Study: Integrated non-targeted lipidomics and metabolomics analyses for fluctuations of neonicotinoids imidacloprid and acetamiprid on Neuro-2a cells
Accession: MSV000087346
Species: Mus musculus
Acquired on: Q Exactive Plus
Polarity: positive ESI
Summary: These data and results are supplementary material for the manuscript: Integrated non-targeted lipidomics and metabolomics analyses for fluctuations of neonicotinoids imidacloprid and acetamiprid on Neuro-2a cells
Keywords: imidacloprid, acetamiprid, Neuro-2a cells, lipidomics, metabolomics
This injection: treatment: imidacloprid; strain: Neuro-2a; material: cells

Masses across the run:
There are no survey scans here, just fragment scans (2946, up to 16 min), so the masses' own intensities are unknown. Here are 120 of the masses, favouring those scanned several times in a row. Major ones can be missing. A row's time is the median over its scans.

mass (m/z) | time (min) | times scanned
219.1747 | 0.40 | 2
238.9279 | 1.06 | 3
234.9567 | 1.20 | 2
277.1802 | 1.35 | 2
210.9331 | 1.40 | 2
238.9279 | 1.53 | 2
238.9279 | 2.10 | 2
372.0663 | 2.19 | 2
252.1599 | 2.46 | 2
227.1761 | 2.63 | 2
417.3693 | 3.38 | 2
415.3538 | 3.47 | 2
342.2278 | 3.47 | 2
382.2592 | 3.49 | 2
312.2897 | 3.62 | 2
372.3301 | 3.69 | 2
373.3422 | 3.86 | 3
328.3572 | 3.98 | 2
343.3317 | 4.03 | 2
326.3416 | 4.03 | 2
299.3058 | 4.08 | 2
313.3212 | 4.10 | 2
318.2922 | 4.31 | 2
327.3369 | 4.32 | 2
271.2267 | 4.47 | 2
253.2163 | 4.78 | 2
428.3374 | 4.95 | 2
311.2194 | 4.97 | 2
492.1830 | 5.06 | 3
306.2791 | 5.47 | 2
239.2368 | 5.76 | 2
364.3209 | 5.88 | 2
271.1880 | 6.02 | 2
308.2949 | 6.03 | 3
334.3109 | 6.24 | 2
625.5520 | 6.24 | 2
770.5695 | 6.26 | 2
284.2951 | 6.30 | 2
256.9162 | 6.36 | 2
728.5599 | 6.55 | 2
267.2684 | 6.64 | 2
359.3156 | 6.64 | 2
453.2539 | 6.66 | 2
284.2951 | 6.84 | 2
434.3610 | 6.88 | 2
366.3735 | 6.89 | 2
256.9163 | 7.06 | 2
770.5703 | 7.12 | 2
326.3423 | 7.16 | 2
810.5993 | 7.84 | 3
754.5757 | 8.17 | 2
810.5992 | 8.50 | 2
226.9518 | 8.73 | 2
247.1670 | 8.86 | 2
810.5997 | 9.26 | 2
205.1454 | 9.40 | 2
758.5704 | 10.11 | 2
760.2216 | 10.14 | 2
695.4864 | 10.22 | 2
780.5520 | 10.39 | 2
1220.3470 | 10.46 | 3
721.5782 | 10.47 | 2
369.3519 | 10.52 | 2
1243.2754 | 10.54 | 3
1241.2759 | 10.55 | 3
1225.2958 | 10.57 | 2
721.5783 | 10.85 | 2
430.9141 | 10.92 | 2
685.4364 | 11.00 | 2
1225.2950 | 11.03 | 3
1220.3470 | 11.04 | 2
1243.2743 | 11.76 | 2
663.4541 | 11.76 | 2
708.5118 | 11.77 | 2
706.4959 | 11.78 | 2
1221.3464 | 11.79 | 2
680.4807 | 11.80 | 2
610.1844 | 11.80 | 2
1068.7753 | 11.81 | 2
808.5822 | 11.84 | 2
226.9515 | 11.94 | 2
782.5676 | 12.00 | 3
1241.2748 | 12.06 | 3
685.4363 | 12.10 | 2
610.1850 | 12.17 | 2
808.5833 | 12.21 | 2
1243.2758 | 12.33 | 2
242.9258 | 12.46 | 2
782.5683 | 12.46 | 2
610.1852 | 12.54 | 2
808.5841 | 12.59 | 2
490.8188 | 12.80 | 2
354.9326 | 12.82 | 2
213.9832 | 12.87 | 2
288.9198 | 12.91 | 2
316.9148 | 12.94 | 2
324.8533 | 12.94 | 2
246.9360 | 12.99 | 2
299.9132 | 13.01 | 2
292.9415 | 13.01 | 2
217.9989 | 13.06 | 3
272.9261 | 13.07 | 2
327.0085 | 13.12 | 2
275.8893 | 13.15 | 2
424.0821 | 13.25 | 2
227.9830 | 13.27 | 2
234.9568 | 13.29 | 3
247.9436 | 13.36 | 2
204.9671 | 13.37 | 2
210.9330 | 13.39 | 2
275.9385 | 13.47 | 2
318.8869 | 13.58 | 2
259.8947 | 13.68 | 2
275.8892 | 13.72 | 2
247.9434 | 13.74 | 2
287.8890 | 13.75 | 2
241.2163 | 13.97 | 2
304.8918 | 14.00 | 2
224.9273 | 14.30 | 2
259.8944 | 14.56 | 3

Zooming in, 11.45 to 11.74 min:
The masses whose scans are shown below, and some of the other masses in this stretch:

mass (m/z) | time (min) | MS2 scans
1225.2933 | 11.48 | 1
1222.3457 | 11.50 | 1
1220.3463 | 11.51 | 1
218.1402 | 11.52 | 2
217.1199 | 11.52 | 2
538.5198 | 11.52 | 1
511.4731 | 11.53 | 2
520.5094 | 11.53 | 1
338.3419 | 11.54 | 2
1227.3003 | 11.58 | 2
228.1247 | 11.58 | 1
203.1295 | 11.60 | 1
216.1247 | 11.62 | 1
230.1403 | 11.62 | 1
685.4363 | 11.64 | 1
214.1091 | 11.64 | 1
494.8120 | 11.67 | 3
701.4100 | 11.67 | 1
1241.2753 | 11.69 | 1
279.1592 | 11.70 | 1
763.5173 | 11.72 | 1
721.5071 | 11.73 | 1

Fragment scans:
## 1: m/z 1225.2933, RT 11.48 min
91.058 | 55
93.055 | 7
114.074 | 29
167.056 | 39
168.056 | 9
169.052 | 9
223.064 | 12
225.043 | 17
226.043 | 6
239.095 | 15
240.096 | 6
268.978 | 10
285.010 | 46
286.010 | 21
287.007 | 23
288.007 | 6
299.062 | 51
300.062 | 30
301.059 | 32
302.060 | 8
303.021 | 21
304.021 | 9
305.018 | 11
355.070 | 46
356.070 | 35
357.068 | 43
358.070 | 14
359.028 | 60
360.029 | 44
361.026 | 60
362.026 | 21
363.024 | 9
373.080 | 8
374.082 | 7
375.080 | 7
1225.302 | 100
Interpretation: Fragments with one fitting formula: 169.052 C9H5N4+, 168.056 C10H6N3+, 93.055 C3H9O3+. No formula scored well. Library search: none.

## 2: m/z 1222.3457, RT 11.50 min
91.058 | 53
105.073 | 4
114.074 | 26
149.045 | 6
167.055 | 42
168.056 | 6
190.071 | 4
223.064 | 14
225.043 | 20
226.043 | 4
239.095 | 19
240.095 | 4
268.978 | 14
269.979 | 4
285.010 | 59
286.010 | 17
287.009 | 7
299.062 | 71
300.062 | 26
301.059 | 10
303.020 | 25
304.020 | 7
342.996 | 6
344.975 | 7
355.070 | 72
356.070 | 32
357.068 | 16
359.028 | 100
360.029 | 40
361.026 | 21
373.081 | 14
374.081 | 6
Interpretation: Reads as siloxane background ion.

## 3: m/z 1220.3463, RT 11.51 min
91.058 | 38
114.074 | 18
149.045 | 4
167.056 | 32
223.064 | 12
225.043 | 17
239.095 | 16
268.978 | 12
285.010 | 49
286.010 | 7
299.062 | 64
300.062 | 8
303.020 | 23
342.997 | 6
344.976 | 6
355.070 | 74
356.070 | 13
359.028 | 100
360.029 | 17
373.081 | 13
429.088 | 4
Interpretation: Reads as siloxane background ion.

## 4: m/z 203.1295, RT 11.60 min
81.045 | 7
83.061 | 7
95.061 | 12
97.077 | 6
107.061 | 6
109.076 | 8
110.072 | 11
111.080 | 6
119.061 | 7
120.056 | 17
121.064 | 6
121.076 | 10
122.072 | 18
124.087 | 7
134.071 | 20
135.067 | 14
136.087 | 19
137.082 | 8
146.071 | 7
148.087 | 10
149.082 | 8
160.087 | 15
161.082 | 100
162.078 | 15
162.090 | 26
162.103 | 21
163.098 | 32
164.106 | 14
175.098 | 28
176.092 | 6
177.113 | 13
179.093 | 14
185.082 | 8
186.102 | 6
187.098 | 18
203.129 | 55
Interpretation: Ion formula probably C11H15N4+. The call may need more than this one scan.
Fragment ions:
- 203.129 = C11H15N4+ (precursor)
- 187.098 = C10H11N4+ loss of CH4
- 186.102 = C11H12N3+ loss of NH3
- 175.098 = C9H11N4+ loss of C2H4
- 164.106 = C8H12N4+•
- 163.098 = C8H11N4+ loss of C3H4
- 162.103 = C9H12N3+ loss of C2H3N
- 161.082 = C8H9N4+ loss of C3H6
- 160.087 = C9H10N3+ loss of C2H5N
- 149.082 = C7H9N4+ loss of C4H6
- 148.087 = C8H10N3+ loss of C3H5N
- 146.071 = C8H8N3+ loss of C3H7N
- 137.082 = C6H9N4+ loss of C5H6
- 136.087 = C7H10N3+ loss of C4H5N
- 135.067 = C6H7N4+ loss of C5H8
- 134.071 = C7H8N3+ loss of C4H7N
- 124.087 = C6H10N3+ loss of C5H5N
- 122.072 = C6H8N3+ loss of C5H7N
- 121.076 = C7H9N2+ loss of C4H6N2
- 120.056 = C6H6N3+ loss of C5H9N
- 119.061 = C7H7N2+ loss of C4H8N2
- 110.072 = C5H8N3+ loss of C6H7N
- 109.076 = C6H9N2+ loss of C5H6N2
- 107.061 = C6H7N2+ loss of C5H8N2
- 97.077 = C5H9N2+ loss of C6H6N2
- 95.061 = C5H7N2+ loss of C6H8N2
- 83.061 = C4H7N2+ loss of C7H8N2
- 81.045 = C4H5N2+ loss of C7H10N2

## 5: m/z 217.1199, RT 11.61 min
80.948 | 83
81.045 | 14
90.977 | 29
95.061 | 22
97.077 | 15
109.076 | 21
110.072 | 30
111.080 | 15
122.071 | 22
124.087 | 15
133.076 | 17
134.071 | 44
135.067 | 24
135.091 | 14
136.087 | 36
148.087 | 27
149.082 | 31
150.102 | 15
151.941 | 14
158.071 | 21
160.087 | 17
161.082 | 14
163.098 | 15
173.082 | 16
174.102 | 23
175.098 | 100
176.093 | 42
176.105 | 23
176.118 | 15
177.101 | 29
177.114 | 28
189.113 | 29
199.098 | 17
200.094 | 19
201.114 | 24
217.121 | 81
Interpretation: Ion formula probably C10H13N6+. A better scan would help confirm this.
Fragment ions:
- 217.121 = C10H13N6+ (precursor)
- 200.094 = C10H10N5+ loss of NH3
- 177.101 = C8H11N5+•
- 176.105 = C9H12N4+•
- 176.093 = C8H10N5+ loss of C2H3N
- 175.098 = C9H11N4+ loss of CH2N2
- 173.082 = C9H9N4+ loss of CH4N2
- 163.098 = C8H11N4+ loss of C2H2N2
- 161.082 = C8H9N4+ loss of C2H4N2
- 160.087 = C9H10N3+ loss of CH3N3
- 158.071 = C9H8N3+ loss of CH5N3
- 150.102 = C8H12N3+ loss of C2HN3
- 149.082 = C7H9N4+ loss of C3H4N2
- 148.087 = C8H10N3+ loss of C2H3N3
- 136.087 = C7H10N3+ loss of C3H3N3
- 135.091 = C8H11N2+ loss of C2H2N4
- 135.067 = C6H7N4+ loss of C4H6N2
- 134.071 = C7H8N3+ loss of C3H5N3
- 133.076 = C8H9N2+ loss of C2H4N4
- 124.087 = C6H10N3+ loss of C4H3N3
- 122.071 = C6H8N3+ loss of C4H5N3
- 110.072 = C5H8N3+ loss of C5H5N3
- 109.076 = C6H9N2+ loss of C4H4N4
- 97.077 = C5H9N2+ loss of C5H4N4
- 95.061 = C5H7N2+ loss of C5H6N4
- 81.045 = C4H5N2+ loss of C6H8N4

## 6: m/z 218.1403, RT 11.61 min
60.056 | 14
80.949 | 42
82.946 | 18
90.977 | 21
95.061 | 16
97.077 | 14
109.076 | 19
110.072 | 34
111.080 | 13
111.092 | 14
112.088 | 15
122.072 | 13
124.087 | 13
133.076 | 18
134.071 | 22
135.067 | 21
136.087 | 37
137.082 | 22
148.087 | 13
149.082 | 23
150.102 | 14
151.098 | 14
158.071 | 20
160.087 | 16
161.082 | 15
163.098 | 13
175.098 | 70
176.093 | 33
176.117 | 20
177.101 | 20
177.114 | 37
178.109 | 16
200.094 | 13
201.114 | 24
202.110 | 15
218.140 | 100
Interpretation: Ion formula probably C11H16N5+.
Fragment ions:
- 218.140 = C11H16N5+ (precursor)
- 202.110 = C10H12N5+ loss of CH4
- 201.114 = C11H13N4+ loss of NH3
- 178.109 = C8H12N5+ loss of C3H4
- 175.098 = C9H11N4+ loss of C2H5N
- 163.098 = C8H11N4+ loss of C3H5N
- 161.082 = C8H9N4+ loss of C3H7N
- 160.087 = C9H10N3+ loss of C2H6N2
- 158.071 = C9H8N3+ loss of C2H8N2
- 151.098 = C7H11N4+ loss of C4H5N
- 150.102 = C8H12N3+ loss of C3H4N2
- 149.082 = C7H9N4+ loss of C4H7N
- 148.087 = C8H10N3+ loss of C3H6N2
- 137.082 = C6H9N4+ loss of C5H7N
- 136.087 = C7H10N3+ loss of C4H6N2
- 135.067 = C6H7N4+ loss of C5H9N
- 134.071 = C7H8N3+ loss of C4H8N2
- 133.076 = C8H9N2+ loss of C3H7N3
- 124.087 = C6H10N3+ loss of C5H6N2
- 122.072 = C6H8N3+ loss of C5H8N2
- 112.088 = C5H10N3+ loss of C6H6N2
- 111.092 = C6H11N2+ loss of C5H5N3
- 110.072 = C5H8N3+ loss of C6H8N2
- 109.076 = C6H9N2+ loss of C5H7N3
- 97.077 = C5H9N2+ loss of C6H7N3
- 95.061 = C5H7N2+ loss of C6H9N3

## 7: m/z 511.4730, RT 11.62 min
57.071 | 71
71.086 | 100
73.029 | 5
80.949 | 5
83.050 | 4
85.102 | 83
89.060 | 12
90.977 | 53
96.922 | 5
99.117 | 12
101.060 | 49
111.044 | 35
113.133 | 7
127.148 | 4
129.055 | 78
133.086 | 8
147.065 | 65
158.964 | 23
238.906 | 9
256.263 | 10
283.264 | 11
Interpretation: Ranked ion formulas (unconfirmed): C32H63O4+ 0.86. If right, neutral C32H62O4, [M+H]+. Assuming C32H63O4+: fragment formulas: 283.264 C18H35O2+, 147.065 C6H11O4+, 129.055 C6H9O3+, 127.148 C9H19+, 113.133 C8H17+, 111.044 C6H7O2+, 101.060 C5H9O2+, 99.117 C7H15+, 85.102 C6H13+, 83.050 C5H7O+, 73.029 C3H5O2+, 71.086 C5H11+, 57.071 C4H9+. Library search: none.

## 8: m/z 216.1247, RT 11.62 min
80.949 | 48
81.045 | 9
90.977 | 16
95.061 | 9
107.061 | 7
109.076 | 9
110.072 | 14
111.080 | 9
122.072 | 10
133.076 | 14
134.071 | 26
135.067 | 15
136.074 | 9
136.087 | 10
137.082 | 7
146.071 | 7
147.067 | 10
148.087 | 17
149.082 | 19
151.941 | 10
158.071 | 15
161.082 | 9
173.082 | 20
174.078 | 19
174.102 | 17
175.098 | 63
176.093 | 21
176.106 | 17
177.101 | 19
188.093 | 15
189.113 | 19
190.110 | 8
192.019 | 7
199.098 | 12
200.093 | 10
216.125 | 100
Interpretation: Ion formula probably C11H14N5+. A better scan would help confirm this.
Fragment ions:
- 216.125 = C11H14N5+ (precursor)
- 200.093 = C10H10N5+ loss of CH4
- 199.098 = C11H11N4+ loss of NH3
- 190.110 = C9H12N5+ loss of C2H2
- 189.113 = C10H13N4+ loss of HCN
- 188.093 = C9H10N5+ loss of C2H4
- 176.106 = C9H12N4+•
- 176.093 = C8H10N5+ loss of C3H4
- 175.098 = C9H11N4+ loss of C2H3N
- 174.078 = C8H8N5+ loss of C3H6
- 173.082 = C9H9N4+ loss of C2H5N
- 161.082 = C8H9N4+ loss of C3H5N
- 158.071 = C9H8N3+ loss of C2H6N2
- 149.082 = C7H9N4+ loss of C4H5N
- 148.087 = C8H10N3+ loss of C3H4N2
- 147.067 = C7H7N4+ loss of C4H7N
- 146.071 = C8H8N3+ loss of C3H6N2
- 137.082 = C6H9N4+ loss of C5H5N
- 136.087 = C7H10N3+ loss of C4H4N2
- 136.074 = C6H8N4+•
- 135.067 = C6H7N4+ loss of C5H7N
- 134.071 = C7H8N3+ loss of C4H6N2
- 133.076 = C8H9N2+ loss of C3H5N3
- 122.072 = C6H8N3+ loss of C5H6N2
- 110.072 = C5H8N3+ loss of C6H6N2
- 109.076 = C6H9N2+ loss of C5H5N3
- 107.061 = C6H7N2+ loss of C5H7N3
- 95.061 = C5H7N2+ loss of C6H7N3
- 81.045 = C4H5N2+ loss of C7H9N3

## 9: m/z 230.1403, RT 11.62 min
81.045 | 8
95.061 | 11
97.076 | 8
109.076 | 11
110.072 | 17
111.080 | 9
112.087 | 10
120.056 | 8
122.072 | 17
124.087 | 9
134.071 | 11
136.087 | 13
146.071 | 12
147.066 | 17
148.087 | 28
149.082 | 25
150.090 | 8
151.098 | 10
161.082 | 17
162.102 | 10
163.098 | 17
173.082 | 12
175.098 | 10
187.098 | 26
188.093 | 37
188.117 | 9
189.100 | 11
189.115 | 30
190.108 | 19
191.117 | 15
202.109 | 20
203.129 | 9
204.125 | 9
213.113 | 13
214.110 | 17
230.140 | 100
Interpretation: Ion formula probably C12H16N5+. A better scan would help confirm this.
Fragment ions:
- 230.140 = C12H16N5+ (precursor)
- 214.110 = C11H12N5+ loss of CH4
- 213.113 = C12H13N4+ loss of NH3
- 204.125 = C10H14N5+ loss of C2H2
- 203.129 = C11H15N4+ loss of HCN
- 202.109 = C10H12N5+ loss of C2H4
- 191.117 = C9H13N5+•
- 190.108 = C9H12N5+ loss of C3H4
- 189.115 = C10H13N4+ loss of C2H3N
- 188.093 = C9H10N5+ loss of C3H6
- 187.098 = C10H11N4+ loss of C2H5N
- 175.098 = C9H11N4+ loss of C3H5N
- 173.082 = C9H9N4+ loss of C3H7N
- 163.098 = C8H11N4+ loss of C4H5N
- 162.102 = C9H12N3+ loss of C3H4N2
- 161.082 = C8H9N4+ loss of C4H7N
- 151.098 = C7H11N4+ loss of C5H5N
- 149.082 = C7H9N4+ loss of C5H7N
- 148.087 = C8H10N3+ loss of C4H6N2
- 147.066 = C7H7N4+ loss of C5H9N
- 146.071 = C8H8N3+ loss of C4H8N2
- 136.087 = C7H10N3+ loss of C5H6N2
- 134.071 = C7H8N3+ loss of C5H8N2
- 124.087 = C6H10N3+ loss of C6H6N2
- 122.072 = C6H8N3+ loss of C6H8N2
- 120.056 = C6H6N3+ loss of C6H10N2
- 112.087 = C5H10N3+ loss of C7H6N2
- 110.072 = C5H8N3+ loss of C7H8N2
- 109.076 = C6H9N2+ loss of C6H7N3
- 97.076 = C5H9N2+ loss of C7H7N3
- 95.061 = C5H7N2+ loss of C7H9N3
- 81.045 = C4H5N2+ loss of C8H11N3

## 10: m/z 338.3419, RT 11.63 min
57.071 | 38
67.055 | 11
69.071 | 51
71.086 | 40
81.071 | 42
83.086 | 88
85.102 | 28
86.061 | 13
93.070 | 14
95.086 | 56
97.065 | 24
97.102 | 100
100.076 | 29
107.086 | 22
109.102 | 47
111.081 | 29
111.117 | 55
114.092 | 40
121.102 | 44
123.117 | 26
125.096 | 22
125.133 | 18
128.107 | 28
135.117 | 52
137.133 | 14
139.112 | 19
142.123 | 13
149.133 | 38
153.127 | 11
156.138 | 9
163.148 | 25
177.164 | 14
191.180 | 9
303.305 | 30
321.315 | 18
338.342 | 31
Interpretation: Likely formula C22H43NO ([M+H]+, ion C22H44NO+). Class: Fatty Acyls.
Fragment ions:
- 338.342 = C22H44NO+ (precursor)
- 303.305 = C22H39+ loss of H2O + NH3
- 177.164 = C13H21+
- 163.148 = C12H19+
- 156.138 = C9H18NO+ loss of C13H26
- 153.127 = C10H17O+ loss of C12H27N
- 149.133 = C11H17+
- 142.123 = C8H16NO+ loss of C14H28
- 139.112 = C9H15O+ loss of C13H29N
- 137.133 = C10H17+
- 135.117 = C10H15+
- 128.107 = C7H14NO+
- 125.133 = C9H17+
- 125.096 = C8H13O+
- 123.117 = C9H15+
- 121.102 = C9H13+
- 114.092 = C6H12NO+
- 111.117 = C8H15+
- 111.081 = C7H11O+
- 109.102 = C8H13+
- 107.086 = C8H11+
- 100.076 = C5H10NO+
- 97.102 = C7H13+
- 97.065 = C6H9O+
- 95.086 = C7H11+
- 93.070 = C7H9+
- 86.061 = C4H8NO+
- 85.102 = C6H13+
- 83.086 = C6H11+
- 81.071 = C6H9+
- 71.086 = C5H11+
- 69.071 = C5H9+
- 67.055 = C5H7+
- 57.071 = C4H9+

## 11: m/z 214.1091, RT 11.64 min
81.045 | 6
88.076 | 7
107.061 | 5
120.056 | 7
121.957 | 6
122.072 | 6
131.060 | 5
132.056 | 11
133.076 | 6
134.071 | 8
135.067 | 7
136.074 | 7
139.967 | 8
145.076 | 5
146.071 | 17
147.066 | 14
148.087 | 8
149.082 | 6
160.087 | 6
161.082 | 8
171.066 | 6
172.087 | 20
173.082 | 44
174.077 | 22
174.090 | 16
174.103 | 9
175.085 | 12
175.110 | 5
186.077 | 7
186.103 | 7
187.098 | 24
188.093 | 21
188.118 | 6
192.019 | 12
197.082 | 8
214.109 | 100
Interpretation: Ion formula probably C11H12N5+. A better scan would help confirm this.
Fragment ions:
- 214.109 = C11H12N5+ (precursor)
- 197.082 = C11H9N4+ loss of NH3
- 188.093 = C9H10N5+ loss of C2H2
- 187.098 = C10H11N4+ loss of HCN
- 186.077 = C9H8N5+ loss of C2H4
- 175.085 = C8H9N5+•
- 174.103 = C10H12N3+ loss of CN2
- 174.090 = C9H10N4+•
- 174.077 = C8H8N5+ loss of C3H4
- 173.082 = C9H9N4+ loss of C2H3N
- 172.087 = C10H10N3+ loss of CH2N2
- 171.066 = C9H7N4+ loss of C2H5N
- 161.082 = C8H9N4+ loss of C3H3N
- 160.087 = C9H10N3+ loss of C2H2N2
- 149.082 = C7H9N4+ loss of C4H3N
- 148.087 = C8H10N3+ loss of C3H2N2
- 147.066 = C7H7N4+ loss of C4H5N
- 146.071 = C8H8N3+ loss of C3H4N2
- 145.076 = C9H9N2+ loss of C2H3N3
- 136.074 = C6H8N4+•
- 135.067 = C6H7N4+ loss of C5H5N
- 134.071 = C7H8N3+ loss of C4H4N2
- 133.076 = C8H9N2+ loss of C3H3N3
- 132.056 = C7H6N3+ loss of C4H6N2
- 131.060 = C8H7N2+ loss of C3H5N3
- 122.072 = C6H8N3+ loss of C5H4N2
- 120.056 = C6H6N3+ loss of C5H6N2
- 107.061 = C6H7N2+ loss of C5H5N3
- 81.045 = C4H5N2+ loss of C7H7N3

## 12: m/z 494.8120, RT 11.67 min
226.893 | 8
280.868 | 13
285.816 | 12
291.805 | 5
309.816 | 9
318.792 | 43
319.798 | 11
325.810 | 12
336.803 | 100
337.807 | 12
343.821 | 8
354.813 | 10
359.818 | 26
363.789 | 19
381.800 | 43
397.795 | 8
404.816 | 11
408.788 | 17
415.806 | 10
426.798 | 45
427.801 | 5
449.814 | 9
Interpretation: Reads as inorganic or metal-containing ion.

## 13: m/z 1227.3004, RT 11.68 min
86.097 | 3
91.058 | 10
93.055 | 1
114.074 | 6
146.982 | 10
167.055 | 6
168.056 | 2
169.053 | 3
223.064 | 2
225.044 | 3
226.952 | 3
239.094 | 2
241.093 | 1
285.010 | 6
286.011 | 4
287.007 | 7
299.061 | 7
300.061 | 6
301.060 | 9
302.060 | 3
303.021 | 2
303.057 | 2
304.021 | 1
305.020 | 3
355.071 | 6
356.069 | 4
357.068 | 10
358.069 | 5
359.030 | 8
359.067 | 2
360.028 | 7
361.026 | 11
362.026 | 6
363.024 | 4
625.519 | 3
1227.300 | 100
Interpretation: Fragments with one fitting formula: 93.055 C3H9O3+, 86.097 C5H12N+. No formula scored well. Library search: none.

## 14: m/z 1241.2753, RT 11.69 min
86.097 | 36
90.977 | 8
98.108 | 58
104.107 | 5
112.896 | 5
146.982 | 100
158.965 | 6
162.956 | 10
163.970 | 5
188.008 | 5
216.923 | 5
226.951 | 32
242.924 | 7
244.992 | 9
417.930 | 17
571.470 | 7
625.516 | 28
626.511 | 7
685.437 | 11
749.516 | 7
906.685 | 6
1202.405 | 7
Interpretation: Fragments with one fitting formula: 104.107 C5H14NO+, 86.097 C5H12N+. No formula scored well. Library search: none.

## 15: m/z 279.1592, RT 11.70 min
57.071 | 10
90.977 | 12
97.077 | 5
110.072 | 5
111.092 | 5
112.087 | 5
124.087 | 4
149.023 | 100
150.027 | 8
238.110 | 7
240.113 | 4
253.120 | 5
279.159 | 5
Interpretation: Likely formula C16H22O4 ([M+H]+, ion C16H23O4+).
Fragment ions:
- 279.159 = C16H23O4+ (precursor)
- 149.023 = C8H5O3+ loss of C8H18O
- 57.071 = C4H9+
Candidates for C16H22O4 [M+H]+, with the chance of each:
- Octyl hydrogen phthalate, CCCCCCCCOC(=O)c1ccccc1C(=O)O, p=0.07
- Dibutyl phthalate, CCCCOC(=O)c1ccccc1C(=O)OCCCC, p=0.06
- Diisobutyl phthalate, CC(C)COC(=O)c1ccccc1C(=O)OCC(C)C, p=0.04
- not listed, p=0.83

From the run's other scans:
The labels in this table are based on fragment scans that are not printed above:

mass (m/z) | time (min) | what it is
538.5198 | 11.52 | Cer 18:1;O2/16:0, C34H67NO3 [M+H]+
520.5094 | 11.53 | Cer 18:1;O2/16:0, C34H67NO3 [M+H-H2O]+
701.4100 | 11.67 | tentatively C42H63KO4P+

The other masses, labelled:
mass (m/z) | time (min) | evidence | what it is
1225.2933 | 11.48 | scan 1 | unknown
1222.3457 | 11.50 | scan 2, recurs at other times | probably a siloxane background ion (perhaps background, or a peak's tail)
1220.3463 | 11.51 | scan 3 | probably a siloxane background ion
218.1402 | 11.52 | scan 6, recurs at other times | tentatively C11H16N5+ (perhaps background, or a peak's tail)
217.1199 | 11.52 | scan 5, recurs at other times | tentatively C10H13N6+ (perhaps background, or a peak's tail)
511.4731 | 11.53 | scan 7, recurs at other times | unknown (perhaps background, or a peak's tail)
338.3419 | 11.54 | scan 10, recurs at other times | probably C22H43NO [M+H]+ (perhaps background, or a peak's tail)
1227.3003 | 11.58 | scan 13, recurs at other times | unknown (perhaps background, or a peak's tail)
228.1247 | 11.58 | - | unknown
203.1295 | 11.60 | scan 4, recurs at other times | tentatively C11H15N4+ (perhaps background, or a peak's tail)
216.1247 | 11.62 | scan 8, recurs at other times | tentatively C11H14N5+ (perhaps background, or a peak's tail)
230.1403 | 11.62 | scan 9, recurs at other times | tentatively C12H16N5+ (perhaps background, or a peak's tail)
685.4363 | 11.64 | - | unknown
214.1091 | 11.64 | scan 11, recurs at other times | tentatively C11H12N5+ (perhaps background, or a peak's tail)
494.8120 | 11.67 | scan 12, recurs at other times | probably an inorganic or metal-containing ion (perhaps background, or a peak's tail)
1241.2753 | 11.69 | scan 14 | unknown
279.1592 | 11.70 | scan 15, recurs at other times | probably C16H22O4 [M+H]+ (perhaps background, or a peak's tail)
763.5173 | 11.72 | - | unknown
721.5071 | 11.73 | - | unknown